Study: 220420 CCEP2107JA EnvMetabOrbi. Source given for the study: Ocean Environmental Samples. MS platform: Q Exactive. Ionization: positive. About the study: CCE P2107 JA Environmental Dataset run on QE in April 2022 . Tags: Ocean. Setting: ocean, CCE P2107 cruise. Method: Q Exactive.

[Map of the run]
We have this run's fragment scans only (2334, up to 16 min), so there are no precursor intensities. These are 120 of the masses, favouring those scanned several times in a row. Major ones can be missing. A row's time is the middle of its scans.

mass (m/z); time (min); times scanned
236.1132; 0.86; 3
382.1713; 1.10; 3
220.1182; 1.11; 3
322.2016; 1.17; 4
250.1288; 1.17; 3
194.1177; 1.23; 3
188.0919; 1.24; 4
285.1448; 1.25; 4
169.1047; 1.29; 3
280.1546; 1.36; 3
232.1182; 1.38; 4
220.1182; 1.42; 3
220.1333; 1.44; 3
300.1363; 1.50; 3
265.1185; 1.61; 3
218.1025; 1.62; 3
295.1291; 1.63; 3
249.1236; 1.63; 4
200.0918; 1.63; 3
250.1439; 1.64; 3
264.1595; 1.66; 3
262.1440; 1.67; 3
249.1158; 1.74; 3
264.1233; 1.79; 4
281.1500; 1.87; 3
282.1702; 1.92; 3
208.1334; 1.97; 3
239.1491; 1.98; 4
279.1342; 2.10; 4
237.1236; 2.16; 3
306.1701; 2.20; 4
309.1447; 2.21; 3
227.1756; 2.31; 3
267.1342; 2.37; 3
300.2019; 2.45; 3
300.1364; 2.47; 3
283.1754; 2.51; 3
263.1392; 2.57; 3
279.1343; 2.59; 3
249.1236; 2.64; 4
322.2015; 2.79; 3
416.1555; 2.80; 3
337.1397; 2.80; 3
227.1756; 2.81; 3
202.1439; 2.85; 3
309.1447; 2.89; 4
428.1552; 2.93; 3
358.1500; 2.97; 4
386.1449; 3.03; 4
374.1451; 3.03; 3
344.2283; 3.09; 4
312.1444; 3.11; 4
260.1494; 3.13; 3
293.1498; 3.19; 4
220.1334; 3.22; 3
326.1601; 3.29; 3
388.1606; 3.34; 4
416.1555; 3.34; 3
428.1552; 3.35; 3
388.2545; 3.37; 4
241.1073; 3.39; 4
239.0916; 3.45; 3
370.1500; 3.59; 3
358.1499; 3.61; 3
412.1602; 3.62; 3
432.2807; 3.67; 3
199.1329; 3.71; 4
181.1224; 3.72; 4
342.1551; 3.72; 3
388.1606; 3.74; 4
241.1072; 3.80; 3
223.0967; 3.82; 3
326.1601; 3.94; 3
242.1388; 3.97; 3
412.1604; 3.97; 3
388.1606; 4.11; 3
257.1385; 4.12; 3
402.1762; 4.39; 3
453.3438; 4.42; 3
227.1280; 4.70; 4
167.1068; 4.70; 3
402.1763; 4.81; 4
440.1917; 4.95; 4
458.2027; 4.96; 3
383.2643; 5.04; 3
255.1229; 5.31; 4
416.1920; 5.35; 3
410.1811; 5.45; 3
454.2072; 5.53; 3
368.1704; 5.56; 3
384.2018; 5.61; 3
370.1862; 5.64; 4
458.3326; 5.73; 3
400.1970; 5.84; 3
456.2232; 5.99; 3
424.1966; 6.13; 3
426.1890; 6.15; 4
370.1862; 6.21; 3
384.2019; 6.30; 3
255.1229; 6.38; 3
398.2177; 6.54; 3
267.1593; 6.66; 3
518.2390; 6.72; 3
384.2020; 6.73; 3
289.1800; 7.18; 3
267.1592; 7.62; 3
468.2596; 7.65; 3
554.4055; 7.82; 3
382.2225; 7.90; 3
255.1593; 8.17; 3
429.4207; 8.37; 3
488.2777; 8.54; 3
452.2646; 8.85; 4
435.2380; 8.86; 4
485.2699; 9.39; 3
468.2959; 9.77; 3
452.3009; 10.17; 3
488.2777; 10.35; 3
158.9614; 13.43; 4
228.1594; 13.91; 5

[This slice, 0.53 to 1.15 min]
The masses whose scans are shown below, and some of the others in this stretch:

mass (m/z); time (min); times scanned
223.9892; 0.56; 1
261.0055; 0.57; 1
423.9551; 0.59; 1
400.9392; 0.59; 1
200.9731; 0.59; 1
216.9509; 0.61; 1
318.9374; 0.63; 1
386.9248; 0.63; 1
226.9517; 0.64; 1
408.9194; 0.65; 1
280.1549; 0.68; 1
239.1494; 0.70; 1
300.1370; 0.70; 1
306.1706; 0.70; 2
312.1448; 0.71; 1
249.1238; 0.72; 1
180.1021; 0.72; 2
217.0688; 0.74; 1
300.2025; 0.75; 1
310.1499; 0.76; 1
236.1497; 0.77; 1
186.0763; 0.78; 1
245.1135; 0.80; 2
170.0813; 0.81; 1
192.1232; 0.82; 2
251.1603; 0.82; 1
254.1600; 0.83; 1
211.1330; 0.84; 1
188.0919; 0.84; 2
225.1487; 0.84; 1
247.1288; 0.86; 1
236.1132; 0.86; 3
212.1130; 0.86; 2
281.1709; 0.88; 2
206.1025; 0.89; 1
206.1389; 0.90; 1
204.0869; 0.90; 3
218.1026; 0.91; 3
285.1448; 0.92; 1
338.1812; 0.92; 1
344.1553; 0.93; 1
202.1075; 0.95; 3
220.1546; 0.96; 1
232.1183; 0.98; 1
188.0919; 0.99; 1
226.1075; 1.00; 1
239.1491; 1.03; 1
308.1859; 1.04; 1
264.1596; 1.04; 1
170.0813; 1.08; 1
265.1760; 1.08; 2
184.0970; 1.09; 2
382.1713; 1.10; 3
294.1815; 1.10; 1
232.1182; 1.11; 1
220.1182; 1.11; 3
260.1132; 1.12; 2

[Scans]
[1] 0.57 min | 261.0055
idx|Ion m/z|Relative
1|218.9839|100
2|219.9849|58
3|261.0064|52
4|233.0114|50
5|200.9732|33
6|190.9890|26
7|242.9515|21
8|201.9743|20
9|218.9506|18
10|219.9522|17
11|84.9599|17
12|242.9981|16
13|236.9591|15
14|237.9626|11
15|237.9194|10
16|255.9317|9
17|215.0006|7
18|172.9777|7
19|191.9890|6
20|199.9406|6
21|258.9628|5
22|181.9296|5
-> Reads as inorganic or metal-containing ion. Estimated probability 0.80.

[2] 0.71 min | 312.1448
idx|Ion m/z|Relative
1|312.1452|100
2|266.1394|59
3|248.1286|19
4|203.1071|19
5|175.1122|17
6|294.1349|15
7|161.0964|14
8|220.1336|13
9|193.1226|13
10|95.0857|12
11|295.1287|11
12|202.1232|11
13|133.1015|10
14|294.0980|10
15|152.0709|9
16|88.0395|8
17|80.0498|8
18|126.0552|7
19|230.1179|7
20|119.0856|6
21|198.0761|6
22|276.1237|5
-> C15H22NO6+; most likely C15H21NO6 as [M+H]+. No structure assigned. Estimated probability 0.98.
Peaks: 80.0498: C5H6N+; 88.0395: C3H6NO2+; 95.0857: C7H11+; 119.0856: C9H11+; 126.0552: C6H8NO2+; 152.0709: C8H10NO2+; 161.0964: C11H13O+; 175.1122: C12H15O+; 193.1226: C12H17O2+; 198.0761: C9H12NO4+; 202.1232: C13H16NO+; 203.1071: C13H15O2+; 220.1336: C13H18NO2+ loss of C2H4O4; 230.1179: C14H16NO2+; 248.1286: C14H18NO3+ loss of CH2O2 + H2O; 266.1394: C14H20NO4+ loss of CH2O2; 276.1237: C15H18NO4+ loss of 2 H2O; 294.1349: C15H20NO5+ loss of H2O; 312.1452: C15H22NO6+ precursor
Ranked candidates for C15H21NO6 [M+H]+: Domoic acid, CC(=CC=CC(C)C(=O)O)C1CNC(C(=O)O)C1CC(=O)O (0.11); something else (0.89)

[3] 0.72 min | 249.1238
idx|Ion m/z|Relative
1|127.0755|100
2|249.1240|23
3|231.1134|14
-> Composition C13H17N2O3+; not identified further. Estimated probability 0.99.
Peaks: 127.0755: C7H11O2+; 231.1134: C13H15N2O2+ loss of H2O; 249.1240: C13H17N2O3+ precursor

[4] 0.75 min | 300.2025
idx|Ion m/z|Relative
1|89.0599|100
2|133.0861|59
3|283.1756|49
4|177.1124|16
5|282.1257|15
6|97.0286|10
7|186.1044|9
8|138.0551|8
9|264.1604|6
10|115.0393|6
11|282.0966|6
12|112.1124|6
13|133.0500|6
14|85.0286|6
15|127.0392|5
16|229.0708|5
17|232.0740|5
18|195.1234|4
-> [M+NH4]+ of C12H26O7: Hexaethylene glycol, OCCOCCOCCOCCOCCOCCO, or an isomer much like it. Estimated probability 0.90. Class: Organooxygen compounds.
Peaks: 85.0286: C4H5O2+; 89.0599: C4H9O2+; 97.0286: C5H5O2+; 115.0393: C5H7O3+; 127.0392: C6H7O3+; 133.0500: C5H9O4+; 195.1234: C8H19O5+; 283.1756: C12H27O7+ loss of NH3
Ranked candidates for C12H26O7 [M+NH4]+: Hexaethylene glycol, OCCOCCOCCOCCOCCOCCO (0.45); something else (0.55)

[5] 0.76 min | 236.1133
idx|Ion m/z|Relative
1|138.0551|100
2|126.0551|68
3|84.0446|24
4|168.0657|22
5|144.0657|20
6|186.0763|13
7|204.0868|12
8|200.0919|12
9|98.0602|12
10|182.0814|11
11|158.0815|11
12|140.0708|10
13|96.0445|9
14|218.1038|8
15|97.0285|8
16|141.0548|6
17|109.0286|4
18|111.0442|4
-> [M+H]+ of C9H17NO6; probably Methyl 2-acetamido-2-deoxy-glucopyranoside, COC1OC(CO)C(O)C(O)C1NC(C)=O or a near isomer. Estimated probability 0.77. Class: Organooxygen compounds.
Peaks: 84.0446: C4H6NO+; 96.0445: C5H6NO+; 97.0285: C5H5O2+; 98.0602: C5H8NO+; 109.0286: C6H5O2+; 111.0442: C6H7O2+; 126.0551: C6H8NO2+; 138.0551: C7H8NO2+; 140.0708: C7H10NO2+; 141.0548: C7H9O3+; 144.0657: C6H10NO3+ loss of C3H8O3; 158.0815: C7H12NO3+ loss of C2H6O3; 168.0657: C8H10NO3+; 182.0814: C9H12NO3+ loss of 3 H2O; 186.0763: C8H12NO4+; 200.0919: C9H14NO4+ loss of 2 H2O; 204.0868: C8H14NO5+ loss of CH4O

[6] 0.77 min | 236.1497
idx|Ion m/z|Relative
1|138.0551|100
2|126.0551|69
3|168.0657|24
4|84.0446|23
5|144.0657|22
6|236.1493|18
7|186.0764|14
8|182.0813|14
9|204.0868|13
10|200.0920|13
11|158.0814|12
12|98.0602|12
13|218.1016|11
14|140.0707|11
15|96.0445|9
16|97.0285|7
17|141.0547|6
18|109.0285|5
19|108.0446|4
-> No confident formula. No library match.

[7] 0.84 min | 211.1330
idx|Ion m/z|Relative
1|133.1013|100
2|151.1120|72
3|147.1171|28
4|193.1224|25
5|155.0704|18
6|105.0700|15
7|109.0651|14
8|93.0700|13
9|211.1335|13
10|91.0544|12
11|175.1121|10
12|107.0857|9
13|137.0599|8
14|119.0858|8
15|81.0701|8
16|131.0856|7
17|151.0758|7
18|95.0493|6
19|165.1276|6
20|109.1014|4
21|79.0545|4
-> [M+H]+, C12H18O3, CCC=CCC1C(=O)CCC1CC(=O)O, Jasmonic acid [level 2].
Peaks: 79.0545: C6H7+; 81.0701: C6H9+; 91.0544: C7H7+; 93.0700: C7H9+; 95.0493: C6H7O+; 105.0700: C8H9+; 107.0857: C8H11+; 109.0651: C7H9O+; 109.1014: C8H13+; 119.0858: C9H11+ loss of C3H8O3; 137.0599: C8H9O2+ loss of C4H10O; 147.1171: C11H15+ loss of CH2O2 + H2O; 151.0758: C9H11O2+ loss of C3H8O; 151.1120: C10H15O+ (*C1CCC(=O)C1CC=CCC); 155.0704: C8H11O3+ (*CC1C(=O)CCC1CC(=O)O); 165.1276: C11H17O+ loss of CH2O2; 175.1121: C12H15O+ loss of 2 H2O; 193.1224: C12H17O2+ loss of H2O; 211.1335: C12H19O3+ precursor

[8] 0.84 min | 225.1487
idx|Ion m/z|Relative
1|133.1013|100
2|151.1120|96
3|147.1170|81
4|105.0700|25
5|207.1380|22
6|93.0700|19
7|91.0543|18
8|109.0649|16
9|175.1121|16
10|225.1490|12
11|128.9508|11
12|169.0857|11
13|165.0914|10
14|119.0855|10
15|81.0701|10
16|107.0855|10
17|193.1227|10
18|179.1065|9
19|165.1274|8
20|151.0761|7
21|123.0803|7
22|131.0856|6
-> C13H21O3+; most likely C13H20O3 as [M+H]+. No structure assigned. Estimated probability 0.96.
Peaks: 81.0701: C6H9+; 91.0543: C7H7+; 93.0700: C7H9+; 105.0700: C8H9+; 107.0855: C8H11+; 109.0649: C7H9O+; 119.0855: C9H11+; 123.0803: C8H11O+; 147.1170: C11H15+ loss of C2H6O3; 151.0761: C9H11O2+ loss of C4H10O; 151.1120: C10H15O+ loss of C3H6O2; 165.0914: C10H13O2+ loss of C3H8O; 165.1274: C11H17O+ loss of C2H4O2; 169.0857: C9H13O3+ loss of C4H8; 175.1121: C12H15O+; 179.1065: C11H15O2+ loss of C2H6O; 193.1227: C12H17O2+ loss of CH4O; 207.1380: C13H19O2+ loss of H2O; 225.1490: C13H21O3+ precursor
Ranked candidates for C13H20O3 [M+H]+: Methyl jasmonate, CCC=CCC1C(=O)CCC1CC(=O)OC (0.22); something else (0.78)

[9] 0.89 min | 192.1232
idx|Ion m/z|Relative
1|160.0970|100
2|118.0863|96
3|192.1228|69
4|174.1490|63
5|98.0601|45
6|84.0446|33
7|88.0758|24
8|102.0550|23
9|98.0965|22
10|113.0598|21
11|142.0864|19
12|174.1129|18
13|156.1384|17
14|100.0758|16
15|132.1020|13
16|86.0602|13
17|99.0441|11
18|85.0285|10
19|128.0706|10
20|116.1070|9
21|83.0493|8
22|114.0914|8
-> C8H18NO4+; most likely C8H17NO4 as [M+H]+. No structure assigned. Estimated probability 0.90.
Peaks: 83.0493: C5H7O+; 84.0446: C4H6NO+; 85.0285: C4H5O2+; 86.0602: C4H8NO+; 88.0758: C4H10NO+; 98.0601: C5H8NO+; 98.0965: C6H12N+ loss of C2H6O4; 99.0441: C5H7O2+; 100.0758: C5H10NO+ loss of C3H8O3; 102.0550: C4H8NO2+ loss of C4H10O2; 113.0598: C6H9O2+; 114.0914: C6H12NO+ loss of C2H6O3; 116.1070: C6H14NO+ loss of C2H4O3; 118.0863: C5H12NO2+ loss of C3H6O2; 128.0706: C6H10NO2+; 132.1020: C6H14NO2+ loss of C2H4O2; 142.0864: C7H12NO2+; 160.0970: C7H14NO3+ loss of CH4O; 174.1129: C8H16NO3+ loss of H2O; 192.1228: C8H18NO4+ precursor

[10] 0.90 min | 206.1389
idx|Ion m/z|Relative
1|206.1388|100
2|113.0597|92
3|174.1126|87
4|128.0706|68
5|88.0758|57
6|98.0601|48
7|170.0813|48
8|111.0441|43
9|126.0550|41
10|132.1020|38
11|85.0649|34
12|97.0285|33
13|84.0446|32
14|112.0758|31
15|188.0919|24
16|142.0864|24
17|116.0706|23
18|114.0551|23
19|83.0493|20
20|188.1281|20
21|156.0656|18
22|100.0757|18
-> Composition C9H20NO4+; not identified further. Estimated probability 1.00.
Peaks: 83.0493: C5H7O+; 84.0446: C4H6NO+; 85.0649: C5H9O+; 88.0758: C4H10NO+; 97.0285: C5H5O2+; 98.0601: C5H8NO+; 100.0757: C5H10NO+; 111.0441: C6H7O2+; 112.0758: C6H10NO+; 113.0597: C6H9O2+; 116.0706: C5H10NO2+ loss of C4H10O2; 126.0550: C6H8NO2+; 128.0706: C6H10NO2+; 132.1020: C6H14NO2+ loss of C3H6O2; 142.0864: C7H12NO2+; 174.1126: C8H16NO3+ loss of CH4O; 188.1281: C9H18NO3+ loss of H2O; 206.1388: C9H20NO4+ precursor

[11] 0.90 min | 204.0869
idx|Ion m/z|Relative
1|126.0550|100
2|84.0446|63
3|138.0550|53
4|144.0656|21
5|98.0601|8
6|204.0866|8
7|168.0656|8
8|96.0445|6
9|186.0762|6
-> Composition C8H14NO5+; not identified further. Estimated probability 1.00. Class: Organooxygen compounds. May be an in-source fragment.
Peaks: 84.0446: C4H6NO+; 96.0445: C5H6NO+; 98.0601: C5H8NO+; 126.0550: C6H8NO2+ loss of C2H6O3; 138.0550: C7H8NO2+; 144.0656: C6H10NO3+ loss of C2H4O2; 168.0656: C8H10NO3+ loss of 2 H2O; 186.0762: C8H12NO4+ loss of H2O; 204.0866: C8H14NO5+ precursor

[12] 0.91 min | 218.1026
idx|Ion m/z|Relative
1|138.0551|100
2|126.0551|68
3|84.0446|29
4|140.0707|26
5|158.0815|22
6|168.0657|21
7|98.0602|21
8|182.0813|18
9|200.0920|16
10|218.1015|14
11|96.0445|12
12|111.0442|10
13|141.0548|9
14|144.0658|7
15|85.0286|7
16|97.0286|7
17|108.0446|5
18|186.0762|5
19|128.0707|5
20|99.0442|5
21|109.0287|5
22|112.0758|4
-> Comes out with scan 5, and together they fit one molecule, C9H17NO6, as [M+H]+ there and [M+H-H2O]+ here. So this ion is probably C9H16NO5+.
Peaks: 84.0446: C4H6NO+; 85.0286: C4H5O2+; 96.0445: C5H6NO+; 97.0286: C5H5O2+; 98.0602: C5H8NO+; 99.0442: C5H7O2+; 108.0446: C6H6NO+; 109.0287: C6H5O2+; 111.0442: C6H7O2+; 112.0758: C6H10NO+; 126.0551: C6H8NO2+ loss of C3H8O3; 128.0707: C6H10NO2+ loss of C3H6O3; 138.0551: C7H8NO2+; 140.0707: C7H10NO2+ loss of C2H6O3; 141.0548: C7H9O3+ loss of C2H7NO2; 144.0658: C6H10NO3+ loss of C3H6O2; 158.0815: C7H12NO3+ loss of C2H4O2; 168.0657: C8H10NO3+; 182.0813: C9H12NO3+ loss of 2 H2O; 186.0762: C8H12NO4+ loss of CH4O; 200.0920: C9H14NO4+ loss of H2O; 218.1015: C9H16NO5+ precursor

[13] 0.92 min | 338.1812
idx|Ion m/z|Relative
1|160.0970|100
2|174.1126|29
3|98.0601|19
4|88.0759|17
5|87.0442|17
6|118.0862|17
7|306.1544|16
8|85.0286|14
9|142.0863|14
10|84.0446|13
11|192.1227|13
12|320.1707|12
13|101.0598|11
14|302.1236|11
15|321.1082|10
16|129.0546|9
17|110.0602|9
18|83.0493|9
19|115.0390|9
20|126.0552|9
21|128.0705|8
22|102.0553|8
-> Composition C14H28NO8+; not identified further. Estimated probability 0.99.
Peaks: 83.0493: C5H7O+; 84.0446: C4H6NO+; 85.0286: C4H5O2+; 87.0442: C4H7O2+; 88.0759: C4H10NO+; 98.0601: C5H8NO+; 101.0598: C5H9O2+; 102.0553: C4H8NO2+; 110.0602: C6H8NO+; 115.0390: C5H7O3+; 118.0862: C5H12NO2+; 126.0552: C6H8NO2+; 128.0705: C6H10NO2+; 129.0546: C6H9O3+; 142.0863: C7H12NO2+; 160.0970: C7H14NO3+; 174.1126: C8H16NO3+; 192.1227: C8H18NO4+; 306.1544: C13H24NO7+ loss of CH4O; 320.1707: C14H26NO7+ loss of H2O

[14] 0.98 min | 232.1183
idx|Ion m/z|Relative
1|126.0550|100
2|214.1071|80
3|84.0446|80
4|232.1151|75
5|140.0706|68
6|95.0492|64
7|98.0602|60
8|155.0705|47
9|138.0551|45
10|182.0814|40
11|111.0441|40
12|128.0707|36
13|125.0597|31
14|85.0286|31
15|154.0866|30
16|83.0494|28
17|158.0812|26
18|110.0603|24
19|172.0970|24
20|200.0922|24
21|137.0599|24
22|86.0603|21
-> Composition C10H18NO5+; not identified further. Estimated probability 1.00.
Peaks: 83.0494: C5H7O+; 84.0446: C4H6NO+; 85.0286: C4H5O2+; 86.0603: C4H8NO+; 95.0492: C6H7O+; 98.0602: C5H8NO+; 110.0603: C6H8NO+; 111.0441: C6H7O2+; 125.0597: C7H9O2+; 126.0550: C6H8NO2+; 128.0707: C6H10NO2+; 137.0599: C8H9O2+; 138.0551: C7H8NO2+; 140.0706: C7H10NO2+ loss of C3H8O3; 154.0866: C8H12NO2+ loss of C2H6O3; 155.0705: C8H11O3+ loss of C2H7NO2; 158.0812: C7H12NO3+ loss of C3H6O2; 172.0970: C8H14NO3+ loss of C2H4O2; 182.0814: C9H12NO3+; 200.0922: C9H14NO4+ loss of CH4O; 214.1071: C10H16NO4+ loss of H2O

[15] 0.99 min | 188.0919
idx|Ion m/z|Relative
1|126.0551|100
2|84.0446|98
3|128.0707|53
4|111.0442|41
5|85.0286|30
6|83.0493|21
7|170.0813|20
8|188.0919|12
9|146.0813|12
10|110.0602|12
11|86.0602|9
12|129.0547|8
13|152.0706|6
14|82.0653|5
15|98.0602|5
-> Composition C8H14NO4+; not identified further. Estimated probability 1.00. Class: Organooxygen compounds. May be an in-source fragment.
Peaks: 82.0653: C5H8N+; 83.0493: C5H7O+; 84.0446: C4H6NO+; 85.0286: C4H5O2+; 86.0602: C4H8NO+; 98.0602: C5H8NO+ loss of C3H6O3; 110.0602: C6H8NO+ loss of C2H6O3; 111.0442: C6H7O2+ loss of C2H7NO2; 126.0551: C6H8NO2+ loss of C2H6O2; 128.0707: C6H10NO2+ loss of C2H4O2; 129.0547: C6H9O3+ loss of C2H5NO; 146.0813: C6H12NO3+ loss of C2H2O; 152.0706: C8H10NO2+ loss of 2 H2O; 170.0813: C8H12NO3+ loss of H2O; 188.0919: C8H14NO4+ precursor

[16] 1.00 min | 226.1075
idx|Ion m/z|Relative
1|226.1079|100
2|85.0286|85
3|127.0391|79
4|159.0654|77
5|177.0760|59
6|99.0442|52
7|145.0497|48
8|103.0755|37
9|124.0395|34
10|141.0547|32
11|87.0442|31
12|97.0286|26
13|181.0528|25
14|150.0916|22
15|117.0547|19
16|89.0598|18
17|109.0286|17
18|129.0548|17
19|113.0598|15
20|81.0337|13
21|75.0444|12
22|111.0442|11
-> C11H16NO4+ fits the precursor's mass; [M+H]+ of C11H15NO4. Structure not assigned.
Peaks: 75.0444: C3H7O2+; 81.0337: C5H5O+; 85.0286: C4H5O2+; 87.0442: C4H7O2+; 89.0598: C4H9O2+; 97.0286: C5H5O2+; 99.0442: C5H7O2+; 103.0755: C5H11O2+; 109.0286: C6H5O2+; 111.0442: C6H7O2+; 113.0598: C6H9O2+; 117.0547: C5H9O3+; 124.0395: C6H6NO2+; 127.0391: C6H7O3+ loss of C5H9NO; 129.0548: C6H9O3+ loss of C5H7NO; 141.0547: C7H9O3+ loss of C4H7NO; 145.0497: C6H9O4+ loss of C5H7N; 150.0916: C9H12NO+ loss of C2H4O3; 159.0654: C7H11O4+ loss of C4H5N; 226.1079: C11H16NO4+ precursor

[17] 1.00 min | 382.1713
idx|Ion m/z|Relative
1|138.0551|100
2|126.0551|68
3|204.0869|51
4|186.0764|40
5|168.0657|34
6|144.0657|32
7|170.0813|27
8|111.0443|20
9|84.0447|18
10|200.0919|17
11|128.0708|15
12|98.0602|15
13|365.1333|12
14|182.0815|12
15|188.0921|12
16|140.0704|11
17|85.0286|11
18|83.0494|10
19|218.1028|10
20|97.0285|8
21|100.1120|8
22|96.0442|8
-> C15H28NO10+; most likely C15H27NO10 as [M+H]+. No structure assigned. Estimated probability 0.96. Class: Organooxygen compounds.
Peaks: 83.0494: C5H7O+; 84.0447: C4H6NO+; 85.0286: C4H5O2+; 96.0442: C5H6NO+; 97.0285: C5H5O2+; 98.0602: C5H8NO+; 100.1120: C6H14N+; 111.0443: C6H7O2+; 126.0551: C6H8NO2+; 128.0708: C6H10NO2+; 138.0551: C7H8NO2+; 140.0704: C7H10NO2+; 144.0657: C6H10NO3+; 168.0657: C8H10NO3+; 170.0813: C8H12NO3+; 182.0815: C9H12NO3+; 186.0764: C8H12NO4+; 188.0921: C8H14NO4+; 200.0919: C9H14NO4+; 204.0869: C8H14NO5+; 218.1028: C9H16NO5+

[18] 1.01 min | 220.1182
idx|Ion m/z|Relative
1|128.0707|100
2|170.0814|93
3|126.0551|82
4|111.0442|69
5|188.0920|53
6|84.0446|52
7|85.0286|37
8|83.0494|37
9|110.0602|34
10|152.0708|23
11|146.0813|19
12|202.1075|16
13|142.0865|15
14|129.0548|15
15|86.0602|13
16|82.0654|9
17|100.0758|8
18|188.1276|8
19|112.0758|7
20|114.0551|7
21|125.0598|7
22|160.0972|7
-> C9H18NO5+; most likely C9H17NO5 as [M+H]+. No structure assigned. Estimated probability 0.99. Class: Organooxygen compounds.
Peaks: 82.0654: C5H8N+; 83.0494: C5H7O+; 84.0446: C4H6NO+; 85.0286: C4H5O2+; 86.0602: C4H8NO+; 100.0758: C5H10NO+; 110.0602: C6H8NO+; 111.0442: C6H7O2+; 112.0758: C6H10NO+; 114.0551: C5H8NO2+; 125.0598: C7H9O2+; 126.0551: C6H8NO2+; 128.0707: C6H10NO2+ loss of C3H8O3; 129.0548: C6H9O3+ loss of C3H9NO2; 142.0865: C7H12NO2+ loss of C2H6O3; 146.0813: C6H12NO3+ loss of C3H6O2; 152.0708: C8H10NO2+; 160.0972: C7H14NO3+ loss of C2H4O2; 170.0814: C8H12NO3+; 188.0920: C8H14NO4+ loss of CH4O; 202.1075: C9H16NO4+ loss of H2O

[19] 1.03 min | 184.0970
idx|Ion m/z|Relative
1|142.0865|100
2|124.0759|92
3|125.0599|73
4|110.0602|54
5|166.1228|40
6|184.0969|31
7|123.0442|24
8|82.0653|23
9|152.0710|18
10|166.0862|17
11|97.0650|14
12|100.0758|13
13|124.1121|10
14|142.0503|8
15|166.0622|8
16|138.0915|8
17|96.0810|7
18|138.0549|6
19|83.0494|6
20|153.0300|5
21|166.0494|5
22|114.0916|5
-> Appears at about the same time as scan 18, and together they fit one molecule, C9H17NO5, as [M+H]+ there and [M+H-2H2O]+ here. The ion is then C9H14NO3+.
Peaks: 82.0653: C5H8N+; 83.0494: C5H7O+; 96.0810: C6H10N+ loss of C3H4O3; 97.0650: C6H9O+ loss of C3H5NO2; 100.0758: C5H10NO+ loss of C4H4O2; 110.0602: C6H8NO+ loss of C3H6O2; 114.0916: C6H12NO+ loss of C3H2O2; 123.0442: C7H7O2+ loss of C2H7NO; 124.0759: C7H10NO+ loss of C2H4O2; 125.0599: C7H9O2+ loss of C2H5NO; 138.0549: C7H8NO2+ loss of C2H6O; 138.0915: C8H12NO+ loss of CH2O2; 142.0503: C6H8NO3+ loss of C3H6; 142.0865: C7H12NO2+ loss of C2H2O; 152.0710: C8H10NO2+ loss of CH4O; 166.0862: C9H12NO2+ loss of H2O; 184.0969: C9H14NO3+ precursor

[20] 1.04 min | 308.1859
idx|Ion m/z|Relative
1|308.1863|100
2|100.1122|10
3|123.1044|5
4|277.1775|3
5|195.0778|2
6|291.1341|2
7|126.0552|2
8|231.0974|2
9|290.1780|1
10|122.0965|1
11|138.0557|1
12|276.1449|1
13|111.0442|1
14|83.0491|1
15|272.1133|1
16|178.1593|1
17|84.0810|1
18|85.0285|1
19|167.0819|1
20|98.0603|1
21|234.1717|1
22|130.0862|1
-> Composition C17H26NO4+; not identified further. Estimated probability 0.99.
Peaks: 83.0491: C5H7O+; 84.0810: C5H10N+; 85.0285: C4H5O2+; 98.0603: C5H8NO+; 100.1122: C6H14N+; 111.0442: C6H7O2+; 122.0965: C8H12N+; 126.0552: C6H8NO2+; 130.0862: C6H12NO2+; 138.0557: C7H8NO2+; 178.1593: C12H20N+; 308.1863: C17H26NO4+ precursor

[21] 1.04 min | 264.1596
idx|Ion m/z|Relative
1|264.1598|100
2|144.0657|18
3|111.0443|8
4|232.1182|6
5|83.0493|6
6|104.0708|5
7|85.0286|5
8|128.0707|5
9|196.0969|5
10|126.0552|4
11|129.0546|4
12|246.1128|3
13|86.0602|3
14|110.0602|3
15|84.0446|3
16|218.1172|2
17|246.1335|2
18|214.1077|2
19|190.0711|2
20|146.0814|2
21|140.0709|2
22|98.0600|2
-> Composition C15H22NO3+; not identified further. Estimated probability 0.95.
Peaks: 83.0493: C5H7O+; 84.0446: C4H6NO+; 85.0286: C4H5O2+; 86.0602: C4H8NO+; 98.0600: C5H8NO+; 104.0708: C4H10NO2+; 110.0602: C6H8NO+; 111.0443: C6H7O2+; 126.0552: C6H8NO2+; 128.0707: C6H10NO2+; 129.0546: C6H9O3+; 140.0709: C7H10NO2+; 144.0657: C6H10NO3+; 146.0814: C6H12NO3+; 196.0969: C10H14NO3+ loss of C5H8; 218.1172: C13H16NO2+ loss of C2H6O; 264.1598: C15H22NO3+ precursor

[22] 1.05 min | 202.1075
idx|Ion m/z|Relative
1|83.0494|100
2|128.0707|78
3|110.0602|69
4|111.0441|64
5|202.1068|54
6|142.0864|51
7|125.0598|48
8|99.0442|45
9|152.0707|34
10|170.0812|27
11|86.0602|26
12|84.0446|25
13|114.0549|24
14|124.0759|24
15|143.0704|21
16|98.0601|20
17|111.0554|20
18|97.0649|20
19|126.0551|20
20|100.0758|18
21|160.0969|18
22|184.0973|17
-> Composition C9H16NO4+; not identified further. Estimated probability 1.00.
Peaks: 83.0494: C5H7O+; 84.0446: C4H6NO+; 86.0602: C4H8NO+; 97.0649: C6H9O+; 98.0601: C5H8NO+; 99.0442: C5H7O2+; 100.0758: C5H10NO+; 110.0602: C6H8NO+ loss of C3H8O3; 111.0441: C6H7O2+ loss of C3H9NO2; 114.0549: C5H8NO2+ loss of C4H8O2; 124.0759: C7H10NO+ loss of C2H6O3; 125.0598: C7H9O2+ loss of C2H7NO2; 126.0551: C6H8NO2+ loss of C3H8O2; 128.0707: C6H10NO2+ loss of C3H6O2; 142.0864: C7H12NO2+ loss of C2H4O2; 143.0704: C7H11O3+ loss of C2H5NO; 152.0707: C8H10NO2+; 160.0969: C7H14NO3+ loss of C2H2O; 170.0812: C8H12NO3+ loss of CH4O; 184.0973: C9H14NO3+ loss of H2O; 202.1068: C9H16NO4+ precursor

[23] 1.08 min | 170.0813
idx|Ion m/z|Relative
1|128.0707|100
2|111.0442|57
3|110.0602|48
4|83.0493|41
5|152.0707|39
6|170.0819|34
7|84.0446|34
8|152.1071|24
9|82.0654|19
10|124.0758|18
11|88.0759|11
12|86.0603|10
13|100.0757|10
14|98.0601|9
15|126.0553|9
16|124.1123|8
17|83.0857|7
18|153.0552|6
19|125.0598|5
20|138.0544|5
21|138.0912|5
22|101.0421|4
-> Composition C8H12NO3+; not identified further. May be an in-source fragment. Estimated probability 1.00.
Peaks: 82.0654: C5H8N+ loss of C3H4O3; 83.0493: C5H7O+ loss of C3H5NO2; 83.0857: C6H11+ loss of C2HNO3; 84.0446: C4H6NO+ loss of C4H6O2; 86.0603: C4H8NO+ loss of C4H4O2; 88.0759: C4H10NO+ loss of C4H2O2; 98.0601: C5H8NO+ loss of C3H4O2; 100.0757: C5H10NO+ loss of C3H2O2; 110.0602: C6H8NO+ loss of C2H4O2; 111.0442: C6H7O2+ loss of C2H5NO; 124.0758: C7H10NO+ loss of CH2O2; 125.0598: C7H9O2+ loss of CH3NO; 126.0553: C6H8NO2+ loss of C2H4O; 128.0707: C6H10NO2+ loss of C2H2O; 138.0544: C7H8NO2+ loss of CH4O; 152.0707: C8H10NO2+ loss of H2O; 153.0552: C8H9O3+ loss of NH3; 170.0819: C8H12NO3+ precursor

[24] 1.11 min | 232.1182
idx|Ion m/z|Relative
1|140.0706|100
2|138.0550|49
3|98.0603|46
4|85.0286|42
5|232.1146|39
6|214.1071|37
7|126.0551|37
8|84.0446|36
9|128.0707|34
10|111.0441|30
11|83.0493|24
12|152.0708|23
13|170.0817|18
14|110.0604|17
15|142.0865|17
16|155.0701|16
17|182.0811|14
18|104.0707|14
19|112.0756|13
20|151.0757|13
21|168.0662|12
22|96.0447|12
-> Composition C10H18NO5+; not identified further. Estimated probability 1.00.
Peaks: 83.0493: C5H7O+; 84.0446: C4H6NO+; 85.0286: C4H5O2+; 96.0447: C5H6NO+; 98.0603: C5H8NO+; 104.0707: C4H10NO2+; 110.0604: C6H8NO+; 111.0441: C6H7O2+; 112.0756: C6H10NO+; 126.0551: C6H8NO2+; 128.0707: C6H10NO2+; 138.0550: C7H8NO2+; 140.0706: C7H10NO2+ loss of C3H8O3; 142.0865: C7H12NO2+ loss of C3H6O3; 151.0757: C9H11O2+; 152.0708: C8H10NO2+; 155.0701: C8H11O3+ loss of C2H7NO2; 168.0662: C8H10NO3+; 170.0817: C8H12NO3+ loss of C2H6O2; 182.0811: C9H12NO3+; 214.1071: C10H16NO4+ loss of H2O

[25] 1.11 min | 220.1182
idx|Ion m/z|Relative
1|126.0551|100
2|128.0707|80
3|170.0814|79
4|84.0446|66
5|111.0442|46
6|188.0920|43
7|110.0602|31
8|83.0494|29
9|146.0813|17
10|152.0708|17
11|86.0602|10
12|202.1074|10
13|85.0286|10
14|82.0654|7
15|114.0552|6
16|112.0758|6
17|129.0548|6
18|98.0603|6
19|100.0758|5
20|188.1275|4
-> C9H18NO5+; most likely C9H17NO5 as [M+H]+. No structure assigned. Estimated probability 0.99. Class: Organooxygen compounds.
Peaks: 82.0654: C5H8N+; 83.0494: C5H7O+; 84.0446: C4H6NO+; 85.0286: C4H5O2+; 86.0602: C4H8NO+; 98.0603: C5H8NO+; 100.0758: C5H10NO+; 110.0602: C6H8NO+; 111.0442: C6H7O2+; 112.0758: C6H10NO+; 114.0552: C5H8NO2+; 126.0551: C6H8NO2+; 128.0707: C6H10NO2+ loss of C3H8O3; 129.0548: C6H9O3+ loss of C3H9NO2; 146.0813: C6H12NO3+ loss of C3H6O2; 152.0708: C8H10NO2+; 170.0814: C8H12NO3+; 188.0920: C8H14NO4+ loss of CH4O; 202.1074: C9H16NO4+ loss of H2O

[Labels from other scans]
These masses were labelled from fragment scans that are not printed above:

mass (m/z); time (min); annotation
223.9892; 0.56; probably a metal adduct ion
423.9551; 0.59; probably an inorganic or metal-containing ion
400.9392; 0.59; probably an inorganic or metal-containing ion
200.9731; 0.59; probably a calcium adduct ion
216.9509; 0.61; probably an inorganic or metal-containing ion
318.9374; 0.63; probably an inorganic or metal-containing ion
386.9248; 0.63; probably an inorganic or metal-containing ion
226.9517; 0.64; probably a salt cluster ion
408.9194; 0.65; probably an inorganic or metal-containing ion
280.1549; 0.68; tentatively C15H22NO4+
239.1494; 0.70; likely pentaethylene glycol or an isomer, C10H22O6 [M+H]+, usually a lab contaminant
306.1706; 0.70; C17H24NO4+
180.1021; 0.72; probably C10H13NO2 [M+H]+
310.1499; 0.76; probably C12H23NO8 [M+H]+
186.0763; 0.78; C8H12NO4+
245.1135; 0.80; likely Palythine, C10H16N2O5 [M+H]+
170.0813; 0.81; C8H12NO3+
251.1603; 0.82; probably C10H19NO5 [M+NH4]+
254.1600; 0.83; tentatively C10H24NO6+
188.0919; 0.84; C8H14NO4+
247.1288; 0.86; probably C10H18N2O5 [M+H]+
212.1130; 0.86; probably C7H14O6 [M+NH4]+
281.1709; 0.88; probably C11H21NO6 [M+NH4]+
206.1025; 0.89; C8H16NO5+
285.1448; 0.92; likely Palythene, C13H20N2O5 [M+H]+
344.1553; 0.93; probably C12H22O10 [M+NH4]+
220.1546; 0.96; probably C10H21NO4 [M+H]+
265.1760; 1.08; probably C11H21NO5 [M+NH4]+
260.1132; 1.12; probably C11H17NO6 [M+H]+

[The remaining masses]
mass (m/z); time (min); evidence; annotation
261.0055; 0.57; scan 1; probably an inorganic or metal-containing ion
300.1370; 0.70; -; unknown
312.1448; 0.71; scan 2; probably C15H21NO6 [M+H]+
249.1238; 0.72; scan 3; C13H17N2O3+
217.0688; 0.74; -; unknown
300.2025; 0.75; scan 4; Hexaethylene glycol or an isomer, C12H26O7 [M+NH4]+, usually a lab contaminant
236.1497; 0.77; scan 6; unknown
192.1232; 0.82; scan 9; probably C8H17NO4 [M+H]+
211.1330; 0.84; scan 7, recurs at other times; putatively Jasmonic acid, C12H18O3 [M+H]+ (perhaps background, or a peak's tail)
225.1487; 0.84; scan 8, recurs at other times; probably C13H20O3 [M+H]+ (perhaps background, or a peak's tail)
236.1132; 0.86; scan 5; likely Methyl 2-acetamido-2-deoxy-glucopyranoside or an isomer, C9H17NO6 [M+H]+
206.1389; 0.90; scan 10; C9H20NO4+
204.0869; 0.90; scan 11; C8H14NO5+
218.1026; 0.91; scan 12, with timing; probably [M+H-H2O]+ of the molecule that gives 236.1132 (likely Methyl 2-acetamido-2-deoxy-glucopyranoside or an isomer)
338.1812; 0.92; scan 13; C14H28NO8+
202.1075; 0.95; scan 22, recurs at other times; C9H16NO4+ (perhaps background, or a peak's tail)
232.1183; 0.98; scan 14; C10H18NO5+
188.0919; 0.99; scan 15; C8H14NO4+
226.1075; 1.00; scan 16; probably C11H15NO4 [M+H]+
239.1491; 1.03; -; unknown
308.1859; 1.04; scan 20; C17H26NO4+
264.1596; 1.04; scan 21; C15H22NO3+
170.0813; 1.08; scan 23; C8H12NO3+
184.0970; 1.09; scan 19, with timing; probably [M+H-2H2O]+ of the molecule that gives 220.1182 (C9H17NO5)
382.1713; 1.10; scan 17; probably C15H27NO10 [M+H]+
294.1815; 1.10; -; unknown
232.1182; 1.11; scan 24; C10H18NO5+
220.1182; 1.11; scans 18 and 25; probably C9H17NO5 [M+H]+

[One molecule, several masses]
- At 0.86 min, 2 masses probably come from one molecule, likely Methyl 2-acetamido-2-deoxy-glucopyranoside or an isomer (C9H17NO6): 236.1132 [M+H]+ and 218.1026 [M+H-H2O]+.
- At 1.11 min, 2 masses probably come from one molecule, C9H17NO5: 220.1182 [M+H]+ and 184.0970 [M+H-2H2O]+.